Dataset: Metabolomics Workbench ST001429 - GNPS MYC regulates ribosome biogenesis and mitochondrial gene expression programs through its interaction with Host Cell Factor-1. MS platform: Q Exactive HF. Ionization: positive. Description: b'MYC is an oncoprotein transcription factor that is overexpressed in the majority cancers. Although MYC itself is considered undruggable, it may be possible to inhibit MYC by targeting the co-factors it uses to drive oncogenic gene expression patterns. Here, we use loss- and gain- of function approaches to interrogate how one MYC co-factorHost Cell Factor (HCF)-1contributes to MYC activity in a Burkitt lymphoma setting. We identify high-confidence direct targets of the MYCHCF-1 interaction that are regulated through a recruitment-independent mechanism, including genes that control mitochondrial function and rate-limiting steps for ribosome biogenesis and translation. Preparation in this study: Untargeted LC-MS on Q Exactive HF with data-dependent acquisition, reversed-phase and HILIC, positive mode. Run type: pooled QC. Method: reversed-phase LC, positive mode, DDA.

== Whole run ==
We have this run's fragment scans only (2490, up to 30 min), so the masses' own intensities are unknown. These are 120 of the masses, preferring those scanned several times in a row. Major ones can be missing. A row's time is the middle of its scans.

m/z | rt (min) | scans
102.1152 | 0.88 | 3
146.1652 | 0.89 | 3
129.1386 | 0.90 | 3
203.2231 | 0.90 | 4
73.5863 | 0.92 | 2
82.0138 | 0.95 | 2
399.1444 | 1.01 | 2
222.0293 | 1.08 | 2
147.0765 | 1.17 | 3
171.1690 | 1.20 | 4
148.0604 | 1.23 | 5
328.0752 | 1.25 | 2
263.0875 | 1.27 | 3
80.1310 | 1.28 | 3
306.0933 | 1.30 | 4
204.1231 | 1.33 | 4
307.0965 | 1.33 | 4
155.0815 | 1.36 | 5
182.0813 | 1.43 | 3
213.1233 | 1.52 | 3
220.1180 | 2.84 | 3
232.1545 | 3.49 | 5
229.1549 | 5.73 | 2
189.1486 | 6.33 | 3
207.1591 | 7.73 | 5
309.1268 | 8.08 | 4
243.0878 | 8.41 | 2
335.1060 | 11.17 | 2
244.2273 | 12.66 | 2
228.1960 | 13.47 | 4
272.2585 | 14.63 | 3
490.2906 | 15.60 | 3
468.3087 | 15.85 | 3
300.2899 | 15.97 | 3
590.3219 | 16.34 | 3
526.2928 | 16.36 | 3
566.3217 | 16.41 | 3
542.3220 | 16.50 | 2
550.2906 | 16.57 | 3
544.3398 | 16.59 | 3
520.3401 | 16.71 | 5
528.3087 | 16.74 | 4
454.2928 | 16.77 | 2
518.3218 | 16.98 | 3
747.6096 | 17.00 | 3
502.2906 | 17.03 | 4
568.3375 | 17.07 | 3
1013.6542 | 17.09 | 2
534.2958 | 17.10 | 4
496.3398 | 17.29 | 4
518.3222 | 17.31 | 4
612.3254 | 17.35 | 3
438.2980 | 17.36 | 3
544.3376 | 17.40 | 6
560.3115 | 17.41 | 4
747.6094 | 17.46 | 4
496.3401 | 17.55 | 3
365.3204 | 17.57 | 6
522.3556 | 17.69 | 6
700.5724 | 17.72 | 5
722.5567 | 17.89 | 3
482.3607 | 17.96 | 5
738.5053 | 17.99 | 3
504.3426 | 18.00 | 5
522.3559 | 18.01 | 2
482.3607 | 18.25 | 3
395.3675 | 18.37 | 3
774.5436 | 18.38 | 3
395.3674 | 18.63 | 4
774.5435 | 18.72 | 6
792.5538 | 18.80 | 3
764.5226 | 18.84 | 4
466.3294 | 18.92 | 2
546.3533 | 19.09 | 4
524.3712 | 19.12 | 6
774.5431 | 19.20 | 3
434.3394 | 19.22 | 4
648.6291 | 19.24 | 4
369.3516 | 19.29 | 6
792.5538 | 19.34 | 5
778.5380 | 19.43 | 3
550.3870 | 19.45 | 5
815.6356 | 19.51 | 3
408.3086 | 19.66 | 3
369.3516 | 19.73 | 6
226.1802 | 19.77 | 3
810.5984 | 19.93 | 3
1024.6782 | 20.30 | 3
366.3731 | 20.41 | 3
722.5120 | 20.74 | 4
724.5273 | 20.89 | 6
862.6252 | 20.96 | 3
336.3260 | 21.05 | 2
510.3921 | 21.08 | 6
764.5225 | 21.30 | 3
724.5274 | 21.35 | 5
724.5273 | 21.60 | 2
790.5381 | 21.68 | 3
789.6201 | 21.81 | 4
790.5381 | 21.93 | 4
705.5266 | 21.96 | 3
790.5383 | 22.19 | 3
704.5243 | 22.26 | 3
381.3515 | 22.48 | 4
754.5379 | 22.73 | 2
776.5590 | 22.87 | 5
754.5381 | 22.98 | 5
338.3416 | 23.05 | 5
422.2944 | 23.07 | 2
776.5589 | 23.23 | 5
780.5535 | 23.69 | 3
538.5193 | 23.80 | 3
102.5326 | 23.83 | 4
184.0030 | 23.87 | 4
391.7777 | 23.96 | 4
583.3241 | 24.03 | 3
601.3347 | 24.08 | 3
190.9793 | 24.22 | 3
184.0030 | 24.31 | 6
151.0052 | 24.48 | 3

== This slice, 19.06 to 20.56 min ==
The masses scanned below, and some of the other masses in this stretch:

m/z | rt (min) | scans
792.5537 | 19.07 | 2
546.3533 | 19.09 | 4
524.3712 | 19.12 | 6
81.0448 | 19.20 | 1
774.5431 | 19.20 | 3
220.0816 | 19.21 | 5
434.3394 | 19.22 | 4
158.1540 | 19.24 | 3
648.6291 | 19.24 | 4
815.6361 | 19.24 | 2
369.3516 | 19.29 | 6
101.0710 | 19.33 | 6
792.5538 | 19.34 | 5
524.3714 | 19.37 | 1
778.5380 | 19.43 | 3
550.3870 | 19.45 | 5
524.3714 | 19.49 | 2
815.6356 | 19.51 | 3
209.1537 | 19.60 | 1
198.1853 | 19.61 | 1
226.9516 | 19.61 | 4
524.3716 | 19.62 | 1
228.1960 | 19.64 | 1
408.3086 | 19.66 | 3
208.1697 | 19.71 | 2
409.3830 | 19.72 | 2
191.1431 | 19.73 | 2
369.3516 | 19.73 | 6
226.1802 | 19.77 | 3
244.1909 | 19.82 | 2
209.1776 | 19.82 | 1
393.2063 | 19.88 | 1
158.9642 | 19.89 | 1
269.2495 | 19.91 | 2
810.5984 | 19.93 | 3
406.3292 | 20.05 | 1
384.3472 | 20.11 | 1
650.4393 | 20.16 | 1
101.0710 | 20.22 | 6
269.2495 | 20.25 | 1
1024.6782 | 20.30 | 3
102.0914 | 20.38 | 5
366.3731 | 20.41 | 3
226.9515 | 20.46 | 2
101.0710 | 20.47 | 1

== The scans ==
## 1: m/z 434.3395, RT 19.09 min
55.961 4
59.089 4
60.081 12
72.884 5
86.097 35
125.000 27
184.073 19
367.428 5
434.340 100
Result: Likely formula C23H48NO4P ([M+H]+, ion C23H49NO4P+). Likely class: Organonitrogen compounds.
Fragment ions:
60.081 C3H10N+
86.097 C5H12N+
125.000 C2H6O4P+
184.073 C5H15NO4P+
434.340 precursor

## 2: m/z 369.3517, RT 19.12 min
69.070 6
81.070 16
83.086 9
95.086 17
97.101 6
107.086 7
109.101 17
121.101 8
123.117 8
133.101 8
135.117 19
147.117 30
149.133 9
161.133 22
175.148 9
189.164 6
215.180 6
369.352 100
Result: Composition C27H45+; not identified further. Likely class: Steroids and steroid derivatives.
Fragment ions:
69.070 C5H9+
81.070 C6H9+
83.086 C6H11+
95.086 C7H11+
97.101 C7H13+
107.086 C8H11+
109.101 C8H13+
121.101 C9H13+
123.117 C9H15+
133.101 C10H13+
135.117 C10H15+
147.117 C11H15+
149.133 C11H17+
161.133 C12H17+
175.148 C13H19+ (C14H26 lost)
189.164 C14H21+ (C13H24 lost)
215.180 C16H23+ (C11H22 lost)
369.352 precursor

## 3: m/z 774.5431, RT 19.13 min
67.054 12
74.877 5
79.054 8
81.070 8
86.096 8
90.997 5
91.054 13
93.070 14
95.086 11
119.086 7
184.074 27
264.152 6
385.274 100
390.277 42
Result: Composition C45H77NO7P+; not identified further.
Fragment ions:
67.054 C5H7+
79.054 C6H7+
81.070 C6H9+
86.096 C5H12N+
91.054 C7H7+
93.070 C7H9+
95.086 C7H11+
119.086 C9H11+
184.074 C5H15NO4P+
385.274 C25H37O3+
390.277 C20H41NO4P+

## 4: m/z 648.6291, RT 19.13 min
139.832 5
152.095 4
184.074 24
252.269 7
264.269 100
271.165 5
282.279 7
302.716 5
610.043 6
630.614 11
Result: Fragments are those of a ceramide. Mass fits Cer 18:1;O2/24:1, C42H81NO3, as [M+H]+.
Fragment ions:
252.269 C17H34N+
264.269 C18H34N+
282.279 C18H36NO+

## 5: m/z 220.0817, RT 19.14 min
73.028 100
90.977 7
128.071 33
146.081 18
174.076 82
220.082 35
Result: Likely formula C8H13NO6 ([M+H]+, ion C8H14NO6+). Likely class: Carboxylic acids and derivatives.
Fragment ions:
73.028 C3H5O2+ (C5H9NO4 lost)
128.071 C6H10NO2+ (C2H4O4 lost)
146.081 C6H12NO3+ (C2H2O3 lost)
174.076 C7H12NO4+ (CH2O2 lost)
220.082 precursor

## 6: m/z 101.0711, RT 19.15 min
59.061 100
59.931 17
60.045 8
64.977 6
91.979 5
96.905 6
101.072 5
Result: Composition C4H9N2O+; not identified further.
Fragment ions:
59.061 C2H7N2+ (C2H2O lost)
60.045 C2H6NO+ (C2H3N lost)
101.072 precursor

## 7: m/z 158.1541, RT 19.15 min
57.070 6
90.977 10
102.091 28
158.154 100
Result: Likely formula C9H19NO ([M+H]+, ion C9H20NO+).
Candidates for C9H19NO [M+H]+, with the chance of each:
3-methyl-N-(2-methylpropyl)butanamide, CC(C)CNC(=O)CC(C)C, p=4%
N,N-dibutylformamide, CCCCN(C=O)CCCC, p=4%
N-(2-methylpropyl)pentanamide, CCCCC(=O)NCC(C)C, p=4%
other, p=88%
Fragment ions:
57.070 C4H9+ (C5H11NO lost)
102.091 C5H12NO+ (C4H8 lost)
158.154 precursor

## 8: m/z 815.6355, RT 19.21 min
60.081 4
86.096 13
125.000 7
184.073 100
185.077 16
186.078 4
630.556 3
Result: A weak lead: PC 38:2, C46H88NO8P, [M+H]+. What was isolated is the M+1 isotope of that ion.

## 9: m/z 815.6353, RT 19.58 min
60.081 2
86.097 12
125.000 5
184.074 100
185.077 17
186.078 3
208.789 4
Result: Probably PC 38:2, C46H88NO8P, as [M+H]+. What was isolated is the M+1 isotope of that ion.

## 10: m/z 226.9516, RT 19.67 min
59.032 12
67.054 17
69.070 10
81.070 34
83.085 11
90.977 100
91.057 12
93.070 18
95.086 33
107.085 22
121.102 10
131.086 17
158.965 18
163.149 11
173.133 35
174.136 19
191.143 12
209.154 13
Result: Reads as salt cluster ion. This scan alone may not settle the call.

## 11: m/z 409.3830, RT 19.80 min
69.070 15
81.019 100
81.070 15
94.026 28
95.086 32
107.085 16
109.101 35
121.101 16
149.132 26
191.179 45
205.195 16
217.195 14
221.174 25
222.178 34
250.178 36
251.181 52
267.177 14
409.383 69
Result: Ion formula probably C30H49+. This spectrum alone may not be enough to confirm it.

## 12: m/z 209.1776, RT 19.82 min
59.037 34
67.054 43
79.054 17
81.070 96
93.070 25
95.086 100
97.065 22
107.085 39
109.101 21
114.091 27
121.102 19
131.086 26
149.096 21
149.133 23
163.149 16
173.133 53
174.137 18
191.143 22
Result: Low-mass fragments fit 163.149 C12H19+, 149.133 C11H17+. No formula scored well. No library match.

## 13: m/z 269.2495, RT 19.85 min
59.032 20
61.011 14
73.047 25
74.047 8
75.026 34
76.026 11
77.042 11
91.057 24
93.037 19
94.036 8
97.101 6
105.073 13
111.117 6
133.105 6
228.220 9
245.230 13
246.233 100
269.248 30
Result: No formula scored well. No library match.

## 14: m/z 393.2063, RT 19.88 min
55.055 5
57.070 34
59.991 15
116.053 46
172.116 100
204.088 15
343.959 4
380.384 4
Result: Likely formula C18H36N2OS3 ([M+H]+, ion C18H37N2OS3+).
Candidates for C18H36N2OS3 [M+H]+, with the chance of each:
CCCCN(CCCC)C(=O)SSC(=S)N(CCCC)CCCC (in silico), p=16%
CCCCN(CCCC)C(=S)S(=O)C(=S)N(CCCC)CCCC (in silico), p=3%
other, p=81%
Fragment ions:
55.055 C4H7+
57.070 C4H9+
59.991 CH2NS+
116.053 C5H10NS+
172.116 C9H18NS+
204.088 C9H18NS2+ (C9H19NOS lost)

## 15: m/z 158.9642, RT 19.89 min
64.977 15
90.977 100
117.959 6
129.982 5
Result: Reads as salt cluster ion.

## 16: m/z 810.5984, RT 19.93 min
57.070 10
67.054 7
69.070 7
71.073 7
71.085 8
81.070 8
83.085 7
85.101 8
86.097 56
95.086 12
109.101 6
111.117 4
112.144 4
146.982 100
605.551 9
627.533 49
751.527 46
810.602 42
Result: Ion formula probably C46H85NO8P+. This scan alone may not settle the call.

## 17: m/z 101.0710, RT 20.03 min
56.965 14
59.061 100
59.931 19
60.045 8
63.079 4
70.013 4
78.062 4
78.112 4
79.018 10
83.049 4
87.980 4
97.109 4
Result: Composition C4H9N2O+; not identified further. This scan alone may not settle the call.
Fragment ions:
59.061 C2H7N2+ (C2H2O lost)
60.045 C2H6NO+ (C2H3N lost)

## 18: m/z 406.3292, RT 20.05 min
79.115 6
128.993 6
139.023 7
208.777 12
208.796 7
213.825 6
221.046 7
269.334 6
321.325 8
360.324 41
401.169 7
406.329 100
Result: Composition C23H45NNaO3+; not identified further. Another ion of the same compound would help confirm this.

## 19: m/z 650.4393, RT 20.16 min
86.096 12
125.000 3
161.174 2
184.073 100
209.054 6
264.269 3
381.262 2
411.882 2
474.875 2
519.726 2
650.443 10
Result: A weak lead: PC 25:1;O, C33H65NO9P, [M]+.
Fragment ions:
86.096 C5H12N+
184.073 C5H15NO4P+
650.443 precursor

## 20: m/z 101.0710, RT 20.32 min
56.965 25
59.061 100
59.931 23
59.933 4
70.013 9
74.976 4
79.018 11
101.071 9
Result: Likely formula C4H8N2O ([M+H]+, ion C4H9N2O+).
Fragment ions:
59.061 C2H7N2+ (C2H2O lost)
101.071 precursor

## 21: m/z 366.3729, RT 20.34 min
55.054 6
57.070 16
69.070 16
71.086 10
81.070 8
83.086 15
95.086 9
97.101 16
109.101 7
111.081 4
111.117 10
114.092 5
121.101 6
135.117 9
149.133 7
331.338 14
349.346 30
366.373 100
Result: Composition C24H48NO+; not identified further. Likely class: Fatty Acyls.
Fragment ions:
55.054 C4H7+
57.070 C4H9+
69.070 C5H9+
71.086 C5H11+
81.070 C6H9+
83.086 C6H11+
95.086 C7H11+
97.101 C7H13+
109.101 C8H13+
111.081 C7H11O+
111.117 C8H15+
114.092 C6H12NO+
121.101 C9H13+
135.117 C10H15+
149.133 C11H17+
366.373 precursor

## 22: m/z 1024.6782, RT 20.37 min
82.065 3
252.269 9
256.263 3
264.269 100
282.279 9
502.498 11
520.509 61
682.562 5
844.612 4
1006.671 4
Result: Likely formula C52H97NO18 ([M+H]+, ion C52H98NO18+). Likely class: Sphingolipids.
Candidates for C52H97NO18 [M+H]+, with the chance of each:
CCCCCCCCCCCCCC=CC(O)C(COC1OC(CO)C(OC2OC(CO)C(OC3OC(CO)C(O)C(O)C3O)C(O)C2O)C(O)C1O)NC(=O)CCCCCCCCCCCCCCC, p=29%
iGb3Cer d18:1/16:0, CCCCCCCCCCCCCC=CC(O)C(COC1OC(CO)C(OC2OC(CO)C(O)C(OC3OC(CO)C(O)C(O)C3O)C2O)C(O)C1O)NC(=O)CCCCCCCCCCCCCCC, p=9%
CCCCCCCCCCCCCC=CC(O)C(COC1OC(COC2OC(COC3OC(CO)C(O)C(O)C3O)C(O)C(O)C2O)C(O)C(O)C1O)NC(=O)CCCCCCCCCCCCCCC, p=5%
other, p=57%
Fragment ions:
252.269 C17H34N+
264.269 C18H34N+
282.279 C18H36NO+
502.498 C34H64NO+
682.562 C40H76NO7+

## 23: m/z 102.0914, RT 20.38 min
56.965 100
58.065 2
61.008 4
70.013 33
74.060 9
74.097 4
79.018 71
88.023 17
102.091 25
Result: Ion formula probably C5H12NO+. Possibly formed in the source. Some main peaks are unassigned, so the spectrum may be mixed.

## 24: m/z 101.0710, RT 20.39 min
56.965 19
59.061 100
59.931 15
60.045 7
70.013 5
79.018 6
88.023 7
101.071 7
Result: Likely formula C4H8N2O ([M+H]+, ion C4H9N2O+).
Fragment ions:
59.061 C2H7N2+ (C2H2O lost)
60.045 C2H6NO+ (C2H3N lost)
101.071 precursor

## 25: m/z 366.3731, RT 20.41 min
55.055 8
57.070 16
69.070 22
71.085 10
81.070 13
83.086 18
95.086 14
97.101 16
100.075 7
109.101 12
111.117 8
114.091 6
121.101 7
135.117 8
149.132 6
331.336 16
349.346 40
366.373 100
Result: Likely formula C24H47NO ([M+H]+, ion C24H48NO+). Likely class: Fatty Acyls.
Fragment ions:
55.055 C4H7+
57.070 C4H9+
69.070 C5H9+
71.085 C5H11+
81.070 C6H9+
83.086 C6H11+
95.086 C7H11+
97.101 C7H13+
100.075 C5H10NO+
109.101 C8H13+
111.117 C8H15+
114.091 C6H12NO+
121.101 C9H13+
135.117 C10H15+
149.132 C11H17+
331.336 C24H43+ (H2O + NH3 lost)
349.346 C24H45O+ (NH3 lost)
366.373 precursor

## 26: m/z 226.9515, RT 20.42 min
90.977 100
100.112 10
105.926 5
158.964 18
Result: Reads as salt cluster ion.

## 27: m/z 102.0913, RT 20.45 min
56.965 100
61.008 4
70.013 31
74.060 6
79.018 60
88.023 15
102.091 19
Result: Composition C5H12NO+; not identified further. Possibly formed in the source. Some main peaks are unassigned, so the spectrum may be mixed.

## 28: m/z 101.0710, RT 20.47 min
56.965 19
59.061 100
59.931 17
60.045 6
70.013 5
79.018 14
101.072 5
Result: Likely formula C4H8N2O ([M+H]+, ion C4H9N2O+).
Fragment ions:
59.061 C2H7N2+ (C2H2O lost)
60.045 C2H6NO+ (C2H3N lost)
101.072 precursor

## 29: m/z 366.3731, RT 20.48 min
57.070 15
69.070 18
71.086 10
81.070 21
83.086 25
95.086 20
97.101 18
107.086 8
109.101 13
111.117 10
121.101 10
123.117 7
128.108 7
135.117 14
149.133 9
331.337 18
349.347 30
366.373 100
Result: Likely formula C24H47NO ([M+H]+, ion C24H48NO+).
Fragment ions:
57.070 C4H9+
69.070 C5H9+
71.086 C5H11+
81.070 C6H9+
83.086 C6H11+
95.086 C7H11+
97.101 C7H13+
107.086 C8H11+
109.101 C8H13+
111.117 C8H15+
121.101 C9H13+
123.117 C9H15+
128.108 C7H14NO+
135.117 C10H15+
149.133 C11H17+
331.337 C24H43+ (H2O + NH3 lost)
349.347 C24H45O+ (NH3 lost)
366.373 precursor

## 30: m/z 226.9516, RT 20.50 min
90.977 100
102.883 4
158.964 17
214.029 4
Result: Reads as salt cluster ion.

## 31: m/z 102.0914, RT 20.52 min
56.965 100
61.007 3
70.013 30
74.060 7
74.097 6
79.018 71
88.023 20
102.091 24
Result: Ion formula probably C5H12NO+. This spectrum alone may not be enough to confirm it. Some main peaks are unassigned, so the spectrum may be mixed.

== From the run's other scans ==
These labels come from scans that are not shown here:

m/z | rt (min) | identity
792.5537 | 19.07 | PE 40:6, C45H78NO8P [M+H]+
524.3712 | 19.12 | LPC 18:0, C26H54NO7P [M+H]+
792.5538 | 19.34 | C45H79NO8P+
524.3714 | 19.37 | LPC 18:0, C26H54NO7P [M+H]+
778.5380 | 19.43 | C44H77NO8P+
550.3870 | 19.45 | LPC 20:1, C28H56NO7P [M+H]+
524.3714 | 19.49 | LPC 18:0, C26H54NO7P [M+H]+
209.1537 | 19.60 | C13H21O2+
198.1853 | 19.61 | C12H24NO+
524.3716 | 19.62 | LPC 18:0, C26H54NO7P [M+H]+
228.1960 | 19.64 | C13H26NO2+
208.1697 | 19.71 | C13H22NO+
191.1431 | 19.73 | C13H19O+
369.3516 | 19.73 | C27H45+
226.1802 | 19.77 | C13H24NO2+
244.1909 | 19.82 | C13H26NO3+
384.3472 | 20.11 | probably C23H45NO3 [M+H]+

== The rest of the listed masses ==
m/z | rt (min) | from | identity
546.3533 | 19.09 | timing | probably [M+Na]+ of the molecule that gives 524.3712 (LPC 18:0)
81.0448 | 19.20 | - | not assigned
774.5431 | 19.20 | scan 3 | C45H77NO7P+
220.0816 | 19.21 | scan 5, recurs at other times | probably C8H13NO6 [M+H]+ (perhaps background, or a peak's tail)
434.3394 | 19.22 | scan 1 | probably C23H48NO4P [M+H]+
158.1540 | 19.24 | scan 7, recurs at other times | probably C9H19NO [M+H]+ (perhaps background, or a peak's tail)
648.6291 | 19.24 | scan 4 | Cer 18:1;O2/24:1, C42H81NO3 [M+H]+
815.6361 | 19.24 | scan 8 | perhaps an isotope peak of C46H89NO8P+
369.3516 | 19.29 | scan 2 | C27H45+
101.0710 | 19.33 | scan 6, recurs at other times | C4H9N2O+ (perhaps background, or a peak's tail)
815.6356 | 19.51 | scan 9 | perhaps an isotope peak of C46H89NO8P+
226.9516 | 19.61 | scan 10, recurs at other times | probably a salt cluster ion (perhaps background, or a peak's tail)
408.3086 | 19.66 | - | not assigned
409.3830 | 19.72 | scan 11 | tentatively C30H49+
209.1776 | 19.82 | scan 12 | not assigned
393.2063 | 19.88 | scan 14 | probably C18H36N2OS3 [M+H]+
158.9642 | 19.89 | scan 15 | probably a salt cluster ion
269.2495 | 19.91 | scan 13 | not assigned
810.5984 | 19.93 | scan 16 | tentatively C46H85NO8P+
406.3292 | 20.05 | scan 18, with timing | probably [M+Na]+ of the molecule that gives 384.3472 (C23H45NO3)
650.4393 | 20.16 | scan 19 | tentatively PC 25:1;O, C33H65NO9P [M]+
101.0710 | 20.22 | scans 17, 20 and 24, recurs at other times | probably C4H8N2O [M+H]+ (perhaps background, or a peak's tail)
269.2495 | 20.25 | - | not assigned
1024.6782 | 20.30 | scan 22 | probably C52H97NO18 [M+H]+
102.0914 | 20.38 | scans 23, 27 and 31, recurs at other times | tentatively C5H12NO+ (the spectrum may be mixed) (perhaps background, or a peak's tail)
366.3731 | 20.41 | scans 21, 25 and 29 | probably C24H47NO [M+H]+
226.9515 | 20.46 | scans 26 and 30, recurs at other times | probably a salt cluster ion (perhaps background, or a peak's tail)
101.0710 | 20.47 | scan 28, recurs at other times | probably C4H8N2O [M+H]+ (perhaps background, or a peak's tail)

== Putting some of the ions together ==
- At 19.12 min, 2 masses probably come from one molecule, LPC 18:0 (C26H54NO7P): 524.3712 [M+H]+ and 546.3533 [M+Na]+.
- At 20.11 min, 2 masses probably come from one molecule, C23H45NO3: 384.3472 [M+H]+ and 406.3292 [M+Na]+.